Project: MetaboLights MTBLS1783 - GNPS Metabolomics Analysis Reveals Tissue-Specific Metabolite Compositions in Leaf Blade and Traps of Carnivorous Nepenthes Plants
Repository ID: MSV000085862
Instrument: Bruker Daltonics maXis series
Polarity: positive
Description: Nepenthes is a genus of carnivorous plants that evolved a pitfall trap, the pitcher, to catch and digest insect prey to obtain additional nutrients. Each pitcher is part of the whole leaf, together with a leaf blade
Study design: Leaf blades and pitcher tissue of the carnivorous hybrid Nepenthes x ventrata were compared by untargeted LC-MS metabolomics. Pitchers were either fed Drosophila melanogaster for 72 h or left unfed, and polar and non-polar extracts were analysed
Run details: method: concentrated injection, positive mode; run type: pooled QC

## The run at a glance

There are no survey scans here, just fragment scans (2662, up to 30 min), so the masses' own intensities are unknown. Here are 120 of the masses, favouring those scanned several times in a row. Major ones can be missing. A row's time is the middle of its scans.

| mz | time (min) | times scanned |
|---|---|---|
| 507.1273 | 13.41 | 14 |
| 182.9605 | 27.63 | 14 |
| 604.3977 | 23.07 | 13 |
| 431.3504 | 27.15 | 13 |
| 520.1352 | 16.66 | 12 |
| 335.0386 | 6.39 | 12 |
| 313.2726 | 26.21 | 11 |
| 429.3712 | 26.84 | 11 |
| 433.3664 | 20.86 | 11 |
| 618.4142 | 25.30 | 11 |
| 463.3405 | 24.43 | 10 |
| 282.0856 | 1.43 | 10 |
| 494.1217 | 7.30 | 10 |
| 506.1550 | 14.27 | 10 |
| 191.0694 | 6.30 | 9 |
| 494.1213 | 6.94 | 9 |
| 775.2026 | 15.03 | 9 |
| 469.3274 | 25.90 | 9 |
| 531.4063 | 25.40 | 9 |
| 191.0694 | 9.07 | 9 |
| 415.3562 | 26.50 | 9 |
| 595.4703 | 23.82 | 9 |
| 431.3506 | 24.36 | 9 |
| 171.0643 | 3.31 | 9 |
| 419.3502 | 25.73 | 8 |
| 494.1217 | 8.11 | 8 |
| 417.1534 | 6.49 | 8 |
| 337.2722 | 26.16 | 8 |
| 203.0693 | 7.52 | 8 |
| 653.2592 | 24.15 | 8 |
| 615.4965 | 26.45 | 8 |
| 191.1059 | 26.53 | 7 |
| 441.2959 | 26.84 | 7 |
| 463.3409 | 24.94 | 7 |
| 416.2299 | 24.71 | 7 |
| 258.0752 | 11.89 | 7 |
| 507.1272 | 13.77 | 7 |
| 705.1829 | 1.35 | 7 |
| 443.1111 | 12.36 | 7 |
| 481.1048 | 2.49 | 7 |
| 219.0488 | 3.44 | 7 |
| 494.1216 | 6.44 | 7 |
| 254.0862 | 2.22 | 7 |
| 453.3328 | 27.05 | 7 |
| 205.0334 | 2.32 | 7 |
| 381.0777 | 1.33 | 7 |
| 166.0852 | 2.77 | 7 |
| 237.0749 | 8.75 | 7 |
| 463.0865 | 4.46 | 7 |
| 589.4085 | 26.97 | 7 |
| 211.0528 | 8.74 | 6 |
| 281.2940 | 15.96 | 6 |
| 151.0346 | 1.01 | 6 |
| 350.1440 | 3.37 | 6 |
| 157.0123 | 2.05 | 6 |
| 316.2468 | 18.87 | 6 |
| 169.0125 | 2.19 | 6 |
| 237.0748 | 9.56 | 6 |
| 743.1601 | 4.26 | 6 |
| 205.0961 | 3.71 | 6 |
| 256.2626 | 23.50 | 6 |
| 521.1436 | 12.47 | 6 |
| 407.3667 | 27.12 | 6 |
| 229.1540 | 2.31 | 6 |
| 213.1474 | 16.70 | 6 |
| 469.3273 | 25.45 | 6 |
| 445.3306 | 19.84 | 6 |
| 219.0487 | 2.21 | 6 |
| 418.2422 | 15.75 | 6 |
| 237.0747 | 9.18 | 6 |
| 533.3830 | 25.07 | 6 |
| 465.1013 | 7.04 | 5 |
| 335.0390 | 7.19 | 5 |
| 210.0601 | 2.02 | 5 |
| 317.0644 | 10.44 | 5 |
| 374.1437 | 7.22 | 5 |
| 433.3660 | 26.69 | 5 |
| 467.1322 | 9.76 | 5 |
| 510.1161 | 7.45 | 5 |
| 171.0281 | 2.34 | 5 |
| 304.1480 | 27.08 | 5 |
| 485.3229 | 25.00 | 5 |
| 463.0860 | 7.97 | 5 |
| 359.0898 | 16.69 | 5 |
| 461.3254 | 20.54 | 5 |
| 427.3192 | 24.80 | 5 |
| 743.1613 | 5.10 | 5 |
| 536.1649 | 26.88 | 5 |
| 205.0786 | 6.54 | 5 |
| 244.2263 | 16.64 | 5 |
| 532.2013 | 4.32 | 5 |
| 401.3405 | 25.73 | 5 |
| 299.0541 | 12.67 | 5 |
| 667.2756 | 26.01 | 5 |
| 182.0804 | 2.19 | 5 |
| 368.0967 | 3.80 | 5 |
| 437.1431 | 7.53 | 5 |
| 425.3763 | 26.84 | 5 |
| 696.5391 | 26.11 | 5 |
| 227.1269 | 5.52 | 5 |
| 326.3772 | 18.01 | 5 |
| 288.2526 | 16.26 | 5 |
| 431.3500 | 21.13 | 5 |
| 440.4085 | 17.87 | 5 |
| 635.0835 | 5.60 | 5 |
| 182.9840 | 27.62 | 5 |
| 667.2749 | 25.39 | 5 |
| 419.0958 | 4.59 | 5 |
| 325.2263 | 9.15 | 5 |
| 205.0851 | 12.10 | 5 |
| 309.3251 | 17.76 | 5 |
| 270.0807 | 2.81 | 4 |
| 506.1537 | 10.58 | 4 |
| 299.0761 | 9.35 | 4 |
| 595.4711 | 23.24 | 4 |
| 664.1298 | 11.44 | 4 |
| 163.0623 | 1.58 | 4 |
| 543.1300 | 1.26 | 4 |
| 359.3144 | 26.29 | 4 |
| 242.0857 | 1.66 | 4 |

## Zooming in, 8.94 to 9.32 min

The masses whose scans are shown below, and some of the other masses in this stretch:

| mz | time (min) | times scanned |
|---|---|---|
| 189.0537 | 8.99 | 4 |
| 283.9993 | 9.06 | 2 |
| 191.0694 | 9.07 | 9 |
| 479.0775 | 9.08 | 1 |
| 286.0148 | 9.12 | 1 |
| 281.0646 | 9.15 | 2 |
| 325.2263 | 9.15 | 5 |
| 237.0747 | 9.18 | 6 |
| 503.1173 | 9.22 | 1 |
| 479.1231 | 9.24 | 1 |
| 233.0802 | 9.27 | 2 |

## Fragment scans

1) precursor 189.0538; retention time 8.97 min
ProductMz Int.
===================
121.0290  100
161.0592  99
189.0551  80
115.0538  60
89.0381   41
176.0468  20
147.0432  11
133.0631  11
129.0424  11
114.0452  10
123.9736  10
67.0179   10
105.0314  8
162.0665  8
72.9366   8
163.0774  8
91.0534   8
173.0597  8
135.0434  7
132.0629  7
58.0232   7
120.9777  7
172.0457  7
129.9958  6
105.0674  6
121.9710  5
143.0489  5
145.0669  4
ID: Tentatively Plumbagin, CC1=CC(=O)c2c(O)cccc2C1=O or a related isomer (C11H8O3, [M+H]+). Estimated probability 0.52.
Annotated peaks:
- m/z 67.0179 C4H3O+
- m/z 89.0381 C7H5+
- m/z 91.0534 C7H7+
- m/z 115.0538 C9H7+
- m/z 121.0290 C7H5O2+
- m/z 135.0434 C8H7O2+
- m/z 143.0489 C10H7O+
- m/z 147.0432 C9H7O2+
- m/z 161.0592 C10H9O2+
- m/z 176.0468 C10H8O3+•
- m/z 189.0551 C11H9O3+ precursor
Candidates for C11H8O3 [M+H]+, with the chance of each:
- Plumbagin, CC1=CC(=O)c2c(O)cccc2C1=O: 0.31
- Isoplumbagin, CC1=CC(=O)c2cccc(O)c2C1=O: 0.07
- not listed: 0.62

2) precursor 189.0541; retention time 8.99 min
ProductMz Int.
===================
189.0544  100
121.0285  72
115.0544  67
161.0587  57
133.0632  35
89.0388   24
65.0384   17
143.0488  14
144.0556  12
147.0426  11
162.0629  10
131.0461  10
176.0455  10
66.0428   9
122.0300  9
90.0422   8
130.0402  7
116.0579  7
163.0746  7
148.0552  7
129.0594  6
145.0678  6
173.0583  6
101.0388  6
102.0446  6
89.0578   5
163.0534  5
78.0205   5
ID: Tentatively Plumbagin, CC1=CC(=O)c2c(O)cccc2C1=O or a related isomer (C11H8O3, [M+H]+). This scan alone may not settle the call. Estimated probability 0.50.
Annotated peaks:
- m/z 65.0384 C5H5+
- m/z 89.0388 C7H5+
- m/z 101.0388 C8H5+
- m/z 115.0544 C9H7+
- m/z 121.0285 C7H5O2+
- m/z 130.0402 C9H6O+•
- m/z 143.0488 C10H7O+
- m/z 161.0587 C10H9O2+
- m/z 189.0544 C11H9O3+ precursor
Candidates for C11H8O3 [M+H]+, with the chance of each:
- Plumbagin, CC1=CC(=O)c2c(O)cccc2C1=O: 0.30
- Isoplumbagin, CC1=CC(=O)c2cccc(O)c2C1=O: 0.06
- not listed: 0.64

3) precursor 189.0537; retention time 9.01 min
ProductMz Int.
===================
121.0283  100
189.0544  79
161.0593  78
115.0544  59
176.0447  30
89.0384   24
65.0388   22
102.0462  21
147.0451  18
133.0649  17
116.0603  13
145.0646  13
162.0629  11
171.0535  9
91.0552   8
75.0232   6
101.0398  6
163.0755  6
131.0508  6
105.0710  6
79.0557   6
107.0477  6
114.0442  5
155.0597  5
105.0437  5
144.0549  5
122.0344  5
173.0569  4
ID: Tentatively Plumbagin, CC1=CC(=O)c2c(O)cccc2C1=O or a related isomer (C11H8O3, [M+H]+). Estimated probability 0.54.
Annotated peaks:
- m/z 65.0388 C5H5+
- m/z 89.0384 C7H5+
- m/z 102.0462 C8H6+•
- m/z 115.0544 C9H7+
- m/z 121.0283 C7H5O2+
- m/z 133.0649 C9H9O+
- m/z 145.0646 C10H9O+
- m/z 161.0593 C10H9O2+
- m/z 189.0544 C11H9O3+ precursor
Candidates for C11H8O3 [M+H]+, with the chance of each:
- Plumbagin, CC1=CC(=O)c2c(O)cccc2C1=O: 0.33
- Isoplumbagin, CC1=CC(=O)c2cccc(O)c2C1=O: 0.07
- not listed: 0.60

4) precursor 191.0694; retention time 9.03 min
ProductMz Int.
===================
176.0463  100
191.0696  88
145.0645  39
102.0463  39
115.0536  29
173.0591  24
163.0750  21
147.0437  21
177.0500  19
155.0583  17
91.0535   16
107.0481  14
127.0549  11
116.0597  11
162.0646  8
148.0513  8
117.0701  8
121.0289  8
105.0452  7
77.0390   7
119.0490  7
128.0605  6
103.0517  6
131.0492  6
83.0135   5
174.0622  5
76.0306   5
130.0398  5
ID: Ion C11H11O3+, likely [M+H]+ of C11H10O3; structure open. Estimated probability 0.97.
Annotated peaks:
- m/z 77.0390 C6H5+
- m/z 83.0135 C4H3O2+
- m/z 91.0535 C7H7+
- m/z 102.0463 C8H6+•
- m/z 107.0481 C7H7O+
- m/z 115.0536 C9H7+
- m/z 117.0701 C9H9+
- m/z 119.0490 C8H7O+
- m/z 121.0289 C7H5O2+
- m/z 127.0549 C10H7+
- m/z 131.0492 C9H7O+
- m/z 145.0645 C10H9O+
- m/z 147.0437 C9H7O2+
- m/z 163.0750 C10H11O2+
- m/z 173.0591 C11H9O2+
- m/z 176.0463 C10H8O3+•
- m/z 191.0696 C11H11O3+ precursor

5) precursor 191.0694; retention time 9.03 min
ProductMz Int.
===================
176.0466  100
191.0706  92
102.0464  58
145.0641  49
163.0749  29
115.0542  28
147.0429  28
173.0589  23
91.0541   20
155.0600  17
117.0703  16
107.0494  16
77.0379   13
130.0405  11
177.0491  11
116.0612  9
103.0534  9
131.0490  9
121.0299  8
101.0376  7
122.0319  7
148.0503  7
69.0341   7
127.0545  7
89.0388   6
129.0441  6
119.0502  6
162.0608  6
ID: The ion is C11H11O3+. Estimated probability 1.00.
Annotated peaks:
- m/z 69.0341 C4H5O+
- m/z 77.0379 C6H5+
- m/z 89.0388 C7H5+
- m/z 91.0541 C7H7+
- m/z 101.0376 C8H5+
- m/z 102.0464 C8H6+•
- m/z 103.0534 C8H7+
- m/z 107.0494 C7H7O+
- m/z 115.0542 C9H7+
- m/z 117.0703 C9H9+
- m/z 127.0545 C10H7+
- m/z 130.0405 C9H6O+•
- m/z 131.0490 C9H7O+
- m/z 145.0641 C10H9O+
- m/z 147.0429 C9H7O2+
- m/z 163.0749 C10H11O2+
- m/z 173.0589 C11H9O2+
- m/z 176.0466 C10H8O3+•
- m/z 191.0706 C11H11O3+ precursor

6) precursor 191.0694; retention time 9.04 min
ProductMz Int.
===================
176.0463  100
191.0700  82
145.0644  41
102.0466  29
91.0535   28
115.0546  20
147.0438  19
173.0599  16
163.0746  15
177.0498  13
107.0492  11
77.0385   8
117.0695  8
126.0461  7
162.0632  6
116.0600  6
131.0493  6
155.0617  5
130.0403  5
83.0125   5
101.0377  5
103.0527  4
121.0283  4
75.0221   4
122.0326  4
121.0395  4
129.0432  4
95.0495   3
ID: The ion is C11H11O3+. Estimated probability 1.00.
Annotated peaks:
- m/z 77.0385 C6H5+
- m/z 83.0125 C4H3O2+
- m/z 91.0535 C7H7+
- m/z 101.0377 C8H5+
- m/z 102.0466 C8H6+•
- m/z 107.0492 C7H7O+
- m/z 115.0546 C9H7+
- m/z 117.0695 C9H9+
- m/z 121.0283 C7H5O2+
- m/z 131.0493 C9H7O+
- m/z 145.0644 C10H9O+
- m/z 147.0438 C9H7O2+
- m/z 163.0746 C10H11O2+
- m/z 173.0599 C11H9O2+
- m/z 176.0463 C10H8O3+•
- m/z 191.0700 C11H11O3+ precursor

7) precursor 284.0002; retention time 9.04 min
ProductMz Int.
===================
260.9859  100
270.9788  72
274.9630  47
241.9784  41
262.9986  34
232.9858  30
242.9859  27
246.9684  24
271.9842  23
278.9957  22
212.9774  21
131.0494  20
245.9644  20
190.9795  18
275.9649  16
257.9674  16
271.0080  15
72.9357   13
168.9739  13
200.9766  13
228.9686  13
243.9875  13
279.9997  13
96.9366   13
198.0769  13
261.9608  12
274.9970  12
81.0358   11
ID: Likely inorganic or metal-containing ion. Estimated probability 0.65.

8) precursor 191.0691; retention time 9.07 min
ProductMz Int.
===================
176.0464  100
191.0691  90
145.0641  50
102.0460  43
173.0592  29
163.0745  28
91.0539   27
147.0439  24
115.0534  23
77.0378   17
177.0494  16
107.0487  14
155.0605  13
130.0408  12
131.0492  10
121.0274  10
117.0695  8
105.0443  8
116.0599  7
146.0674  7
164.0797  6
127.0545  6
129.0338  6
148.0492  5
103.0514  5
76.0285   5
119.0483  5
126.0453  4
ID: The ion is C11H11O3+. Estimated probability 1.00.
Annotated peaks:
- m/z 77.0378 C6H5+
- m/z 91.0539 C7H7+
- m/z 102.0460 C8H6+•
- m/z 107.0487 C7H7O+
- m/z 115.0534 C9H7+
- m/z 117.0695 C9H9+
- m/z 119.0483 C8H7O+
- m/z 121.0274 C7H5O2+
- m/z 127.0545 C10H7+
- m/z 129.0338 C9H5O+
- m/z 130.0408 C9H6O+•
- m/z 131.0492 C9H7O+
- m/z 145.0641 C10H9O+
- m/z 147.0439 C9H7O2+
- m/z 163.0745 C10H11O2+
- m/z 173.0592 C11H9O2+
- m/z 176.0464 C10H8O3+•
- m/z 191.0691 C11H11O3+ precursor

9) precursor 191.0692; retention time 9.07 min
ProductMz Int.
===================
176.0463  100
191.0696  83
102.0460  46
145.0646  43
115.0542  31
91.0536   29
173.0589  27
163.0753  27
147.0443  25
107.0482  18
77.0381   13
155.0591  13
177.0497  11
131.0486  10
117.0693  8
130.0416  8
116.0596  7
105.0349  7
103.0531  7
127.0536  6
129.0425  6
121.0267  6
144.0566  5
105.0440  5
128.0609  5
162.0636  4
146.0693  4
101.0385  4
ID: The ion is C11H11O3+. Estimated probability 1.00.
Annotated peaks:
- m/z 77.0381 C6H5+
- m/z 91.0536 C7H7+
- m/z 101.0385 C8H5+
- m/z 102.0460 C8H6+•
- m/z 103.0531 C8H7+
- m/z 107.0482 C7H7O+
- m/z 115.0542 C9H7+
- m/z 117.0693 C9H9+
- m/z 127.0536 C10H7+
- m/z 131.0486 C9H7O+
- m/z 145.0646 C10H9O+
- m/z 147.0443 C9H7O2+
- m/z 163.0753 C10H11O2+
- m/z 173.0589 C11H9O2+
- m/z 176.0463 C10H8O3+•
- m/z 191.0696 C11H11O3+ precursor

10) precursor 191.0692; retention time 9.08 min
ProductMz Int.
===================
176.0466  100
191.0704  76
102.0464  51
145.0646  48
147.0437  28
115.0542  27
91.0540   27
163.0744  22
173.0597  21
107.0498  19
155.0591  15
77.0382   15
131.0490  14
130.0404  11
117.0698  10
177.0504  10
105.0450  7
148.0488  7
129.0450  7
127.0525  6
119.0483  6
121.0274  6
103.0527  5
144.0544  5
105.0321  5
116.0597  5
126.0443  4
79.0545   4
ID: Ion C11H11O3+, likely [M+H]+ of C11H10O3; structure open. Estimated probability 0.97.
Annotated peaks:
- m/z 77.0382 C6H5+
- m/z 91.0540 C7H7+
- m/z 102.0464 C8H6+•
- m/z 107.0498 C7H7O+
- m/z 115.0542 C9H7+
- m/z 117.0698 C9H9+
- m/z 119.0483 C8H7O+
- m/z 121.0274 C7H5O2+
- m/z 130.0404 C9H6O+•
- m/z 131.0490 C9H7O+
- m/z 145.0646 C10H9O+
- m/z 147.0437 C9H7O2+
- m/z 163.0744 C10H11O2+
- m/z 173.0597 C11H9O2+
- m/z 176.0466 C10H8O3+•
- m/z 191.0704 C11H11O3+ precursor

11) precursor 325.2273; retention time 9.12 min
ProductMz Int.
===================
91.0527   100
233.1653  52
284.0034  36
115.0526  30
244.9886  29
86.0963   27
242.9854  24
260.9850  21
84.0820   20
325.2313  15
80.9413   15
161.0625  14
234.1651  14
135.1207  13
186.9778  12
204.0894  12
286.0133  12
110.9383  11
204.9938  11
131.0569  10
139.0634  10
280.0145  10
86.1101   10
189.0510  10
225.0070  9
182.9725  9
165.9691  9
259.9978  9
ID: Tentative composition C21H29N2O+. Much of the strong signal is not assigned to this ion.

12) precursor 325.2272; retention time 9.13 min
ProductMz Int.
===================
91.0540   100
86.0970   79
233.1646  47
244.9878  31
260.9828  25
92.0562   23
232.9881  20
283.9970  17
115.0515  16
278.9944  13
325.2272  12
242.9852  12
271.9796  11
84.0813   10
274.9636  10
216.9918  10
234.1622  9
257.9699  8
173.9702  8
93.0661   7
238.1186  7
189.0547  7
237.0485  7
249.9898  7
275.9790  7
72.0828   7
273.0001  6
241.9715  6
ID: The ion is C21H29N2O+. Estimated probability 0.98. Class: Carboxylic acids and derivatives.
Annotated peaks:
- m/z 84.0813 C5H10N+
- m/z 86.0970 C5H12N+
- m/z 91.0540 C7H7+
- m/z 233.1646 C14H21N2O+
- m/z 325.2272 C21H29N2O+ precursor

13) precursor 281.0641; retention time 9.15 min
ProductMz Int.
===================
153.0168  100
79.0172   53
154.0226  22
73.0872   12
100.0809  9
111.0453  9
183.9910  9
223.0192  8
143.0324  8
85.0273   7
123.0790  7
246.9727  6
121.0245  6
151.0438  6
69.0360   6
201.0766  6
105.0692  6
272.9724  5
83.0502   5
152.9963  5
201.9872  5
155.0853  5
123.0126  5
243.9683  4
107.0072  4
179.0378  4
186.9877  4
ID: Tentative composition C13H13O7+.

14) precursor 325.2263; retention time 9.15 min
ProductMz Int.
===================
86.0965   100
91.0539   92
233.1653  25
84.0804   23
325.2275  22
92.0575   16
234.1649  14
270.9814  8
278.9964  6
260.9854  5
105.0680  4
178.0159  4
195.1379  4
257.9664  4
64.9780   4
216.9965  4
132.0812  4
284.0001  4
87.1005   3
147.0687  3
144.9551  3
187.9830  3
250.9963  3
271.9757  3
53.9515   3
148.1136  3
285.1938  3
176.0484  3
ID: Denatonium, CC[N+](CC)(CC(=O)Nc1c(C)cccc1C)Cc1ccccc1 or a close isomer (C21H29N2O, [M]+). Estimated probability 0.91. Class: Carboxylic acids and derivatives.
Annotated peaks:
- m/z 84.0804 C5H10N+
- m/z 86.0965 C5H12N+
- m/z 91.0539 C7H7+
- m/z 233.1653 C14H21N2O+
- m/z 325.2275 C21H29N2O+ precursor
Candidates for C21H29N2O [M]+, with the chance of each:
- Denatonium, CC[N+](CC)(CC(=O)Nc1c(C)cccc1C)Cc1ccccc1: 0.43
- not listed: 0.57

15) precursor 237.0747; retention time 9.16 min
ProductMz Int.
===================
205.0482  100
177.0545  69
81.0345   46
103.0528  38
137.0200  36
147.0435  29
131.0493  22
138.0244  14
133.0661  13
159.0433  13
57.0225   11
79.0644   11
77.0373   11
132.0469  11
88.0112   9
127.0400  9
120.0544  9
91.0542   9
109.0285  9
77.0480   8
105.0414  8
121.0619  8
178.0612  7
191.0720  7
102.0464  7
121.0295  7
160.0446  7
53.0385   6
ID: The ion is C12H13O5+. This scan alone may not settle the call. Estimated probability 0.96.
Annotated peaks:
- m/z 53.0385 C4H5+
- m/z 91.0542 C7H7+
- m/z 109.0285 C6H5O2+
- m/z 131.0493 C9H7O+
- m/z 147.0435 C9H7O2+
- m/z 159.0433 C10H7O2+
- m/z 177.0545 C10H9O3+
- m/z 205.0482 C11H9O4+

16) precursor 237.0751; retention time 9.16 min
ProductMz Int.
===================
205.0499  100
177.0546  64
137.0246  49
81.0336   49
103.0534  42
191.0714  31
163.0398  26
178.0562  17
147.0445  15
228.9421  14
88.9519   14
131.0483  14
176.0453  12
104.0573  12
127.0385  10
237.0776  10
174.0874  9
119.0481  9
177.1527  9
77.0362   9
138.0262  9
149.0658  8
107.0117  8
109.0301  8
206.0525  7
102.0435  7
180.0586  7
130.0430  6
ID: The ion is C12H13O5+. This scan alone may not settle the call. Estimated probability 0.96.
Annotated peaks:
- m/z 81.0336 C5H5O+
- m/z 103.0534 C8H7+
- m/z 119.0481 C8H7O+
- m/z 127.0385 C6H7O3+
- m/z 131.0483 C9H7O+
- m/z 147.0445 C9H7O2+
- m/z 177.0546 C10H9O3+
- m/z 205.0499 C11H9O4+
- m/z 237.0776 C12H13O5+ precursor

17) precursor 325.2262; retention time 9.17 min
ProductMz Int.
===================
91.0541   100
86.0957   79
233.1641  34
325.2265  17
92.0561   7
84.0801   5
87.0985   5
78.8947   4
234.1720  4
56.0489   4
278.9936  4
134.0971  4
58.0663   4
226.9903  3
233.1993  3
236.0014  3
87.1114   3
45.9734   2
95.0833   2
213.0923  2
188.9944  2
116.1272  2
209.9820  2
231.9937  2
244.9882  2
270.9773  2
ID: Denatonium, CC[N+](CC)(CC(=O)Nc1c(C)cccc1C)Cc1ccccc1 or a close isomer (C21H29N2O, [M]+). Estimated probability 0.92. Class: Carboxylic acids and derivatives.
Annotated peaks:
- m/z 84.0801 C5H10N+
- m/z 86.0957 C5H12N+
- m/z 91.0541 C7H7+
- m/z 233.1641 C14H21N2O+
- m/z 325.2265 C21H29N2O+ precursor
Candidates for C21H29N2O [M]+, with the chance of each:
- Denatonium, CC[N+](CC)(CC(=O)Nc1c(C)cccc1C)Cc1ccccc1: 0.43
- not listed: 0.57

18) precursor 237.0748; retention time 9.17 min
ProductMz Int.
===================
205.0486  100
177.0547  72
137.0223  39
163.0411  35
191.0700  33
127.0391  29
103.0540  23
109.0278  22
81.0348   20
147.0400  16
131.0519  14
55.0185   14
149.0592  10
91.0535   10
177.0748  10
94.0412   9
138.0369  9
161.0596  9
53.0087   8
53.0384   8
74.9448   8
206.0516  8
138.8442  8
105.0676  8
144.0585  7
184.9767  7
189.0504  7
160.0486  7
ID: Ion C12H13O5+, likely [M+H]+ of C12H12O5; structure open. Estimated probability 0.89.
Annotated peaks:
- m/z 53.0384 C4H5+
- m/z 55.0185 C3H3O+
- m/z 91.0535 C7H7+
- m/z 103.0540 C8H7+
- m/z 109.0278 C6H5O2+
- m/z 127.0391 C6H7O3+
- m/z 137.0223 C7H5O3+
- m/z 149.0592 C9H9O2+
- m/z 161.0596 C10H9O2+
- m/z 177.0547 C10H9O3+
- m/z 191.0700 C11H11O3+
- m/z 205.0486 C11H9O4+

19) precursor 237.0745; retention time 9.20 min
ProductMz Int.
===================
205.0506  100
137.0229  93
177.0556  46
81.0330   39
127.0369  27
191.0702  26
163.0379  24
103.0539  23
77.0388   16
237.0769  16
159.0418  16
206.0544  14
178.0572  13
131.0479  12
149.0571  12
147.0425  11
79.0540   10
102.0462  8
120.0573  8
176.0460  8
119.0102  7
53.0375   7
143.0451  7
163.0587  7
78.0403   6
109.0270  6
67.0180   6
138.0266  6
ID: Ion C12H13O5+, likely [M+H]+ of C12H12O5; structure open.

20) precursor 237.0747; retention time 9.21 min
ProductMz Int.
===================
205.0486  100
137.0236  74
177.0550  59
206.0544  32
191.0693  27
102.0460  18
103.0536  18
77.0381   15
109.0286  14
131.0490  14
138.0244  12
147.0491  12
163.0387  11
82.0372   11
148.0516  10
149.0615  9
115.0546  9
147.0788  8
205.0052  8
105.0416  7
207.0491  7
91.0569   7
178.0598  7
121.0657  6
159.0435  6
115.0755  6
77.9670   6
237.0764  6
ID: Ion C12H13O5+, likely [M+H]+ of C12H12O5; structure open. Estimated probability 0.89.
Annotated peaks:
- m/z 77.0381 C6H5+
- m/z 102.0460 C8H6+•
- m/z 103.0536 C8H7+
- m/z 109.0286 C6H5O2+
- m/z 115.0546 C9H7+
- m/z 131.0490 C9H7O+
- m/z 137.0236 C7H5O3+
- m/z 148.0516 C9H8O2+•
- m/z 159.0435 C10H7O2+
- m/z 163.0387 C9H7O3+
- m/z 177.0550 C10H9O3+
- m/z 191.0693 C11H11O3+
- m/z 205.0486 C11H9O4+
- m/z 237.0764 C12H13O5+ precursor

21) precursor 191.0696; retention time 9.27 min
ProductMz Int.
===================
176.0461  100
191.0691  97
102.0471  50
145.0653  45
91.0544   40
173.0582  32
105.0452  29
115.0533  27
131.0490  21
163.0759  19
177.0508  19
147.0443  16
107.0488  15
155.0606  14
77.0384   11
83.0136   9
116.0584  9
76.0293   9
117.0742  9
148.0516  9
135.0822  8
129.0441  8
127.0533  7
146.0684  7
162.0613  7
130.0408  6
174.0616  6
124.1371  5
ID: Ion C11H11O3+, likely [M+H]+ of C11H10O3; structure open. Estimated probability 0.95.
Annotated peaks:
- m/z 77.0384 C6H5+
- m/z 91.0544 C7H7+
- m/z 102.0471 C8H6+•
- m/z 107.0488 C7H7O+
- m/z 115.0533 C9H7+
- m/z 127.0533 C10H7+
- m/z 131.0490 C9H7O+
- m/z 145.0653 C10H9O+
- m/z 147.0443 C9H7O2+
- m/z 163.0759 C10H11O2+
- m/z 176.0461 C10H8O3+•
- m/z 191.0691 C11H11O3+ precursor

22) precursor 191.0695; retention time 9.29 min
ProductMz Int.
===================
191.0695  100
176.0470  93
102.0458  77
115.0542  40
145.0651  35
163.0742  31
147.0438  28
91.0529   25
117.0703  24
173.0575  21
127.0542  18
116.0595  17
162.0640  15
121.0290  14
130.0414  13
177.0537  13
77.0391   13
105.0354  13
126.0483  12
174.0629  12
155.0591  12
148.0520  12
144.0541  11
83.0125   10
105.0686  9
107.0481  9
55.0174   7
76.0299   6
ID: Ion C11H11O3+, likely [M+H]+ of C11H10O3; structure open. Estimated probability 0.94.
Annotated peaks:
- m/z 55.0174 C3H3O+
- m/z 77.0391 C6H5+
- m/z 83.0125 C4H3O2+
- m/z 102.0458 C8H6+•
- m/z 107.0481 C7H7O+
- m/z 115.0542 C9H7+
- m/z 117.0703 C9H9+
- m/z 121.0290 C7H5O2+
- m/z 127.0542 C10H7+
- m/z 130.0414 C9H6O+•
- m/z 145.0651 C10H9O+
- m/z 147.0438 C9H7O2+
- m/z 148.0520 C9H8O2+•
- m/z 163.0742 C10H11O2+
- m/z 176.0470 C10H8O3+•
- m/z 177.0537 C10H9O3+
- m/z 191.0695 C11H11O3+ precursor

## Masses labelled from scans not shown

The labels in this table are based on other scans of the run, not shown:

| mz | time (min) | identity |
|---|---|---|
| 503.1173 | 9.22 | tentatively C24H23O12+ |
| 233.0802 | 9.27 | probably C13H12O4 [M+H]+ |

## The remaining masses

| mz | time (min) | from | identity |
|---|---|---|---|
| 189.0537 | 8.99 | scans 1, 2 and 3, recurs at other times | tentatively Plumbagin or an isomer, C11H8O3 [M+H]+ (perhaps background, or a peak's tail) |
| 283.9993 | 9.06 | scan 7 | probably an inorganic or metal-containing ion |
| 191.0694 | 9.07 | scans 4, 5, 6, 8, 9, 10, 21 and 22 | probably C11H10O3 [M+H]+ |
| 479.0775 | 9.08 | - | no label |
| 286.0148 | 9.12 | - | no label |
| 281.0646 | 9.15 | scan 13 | tentatively C13H13O7+ |
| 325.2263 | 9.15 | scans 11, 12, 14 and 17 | Denatonium or an isomer, C21H29N2O [M]+, usually a lab contaminant |
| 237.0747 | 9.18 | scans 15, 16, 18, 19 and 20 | probably C12H12O5 [M+H]+ |
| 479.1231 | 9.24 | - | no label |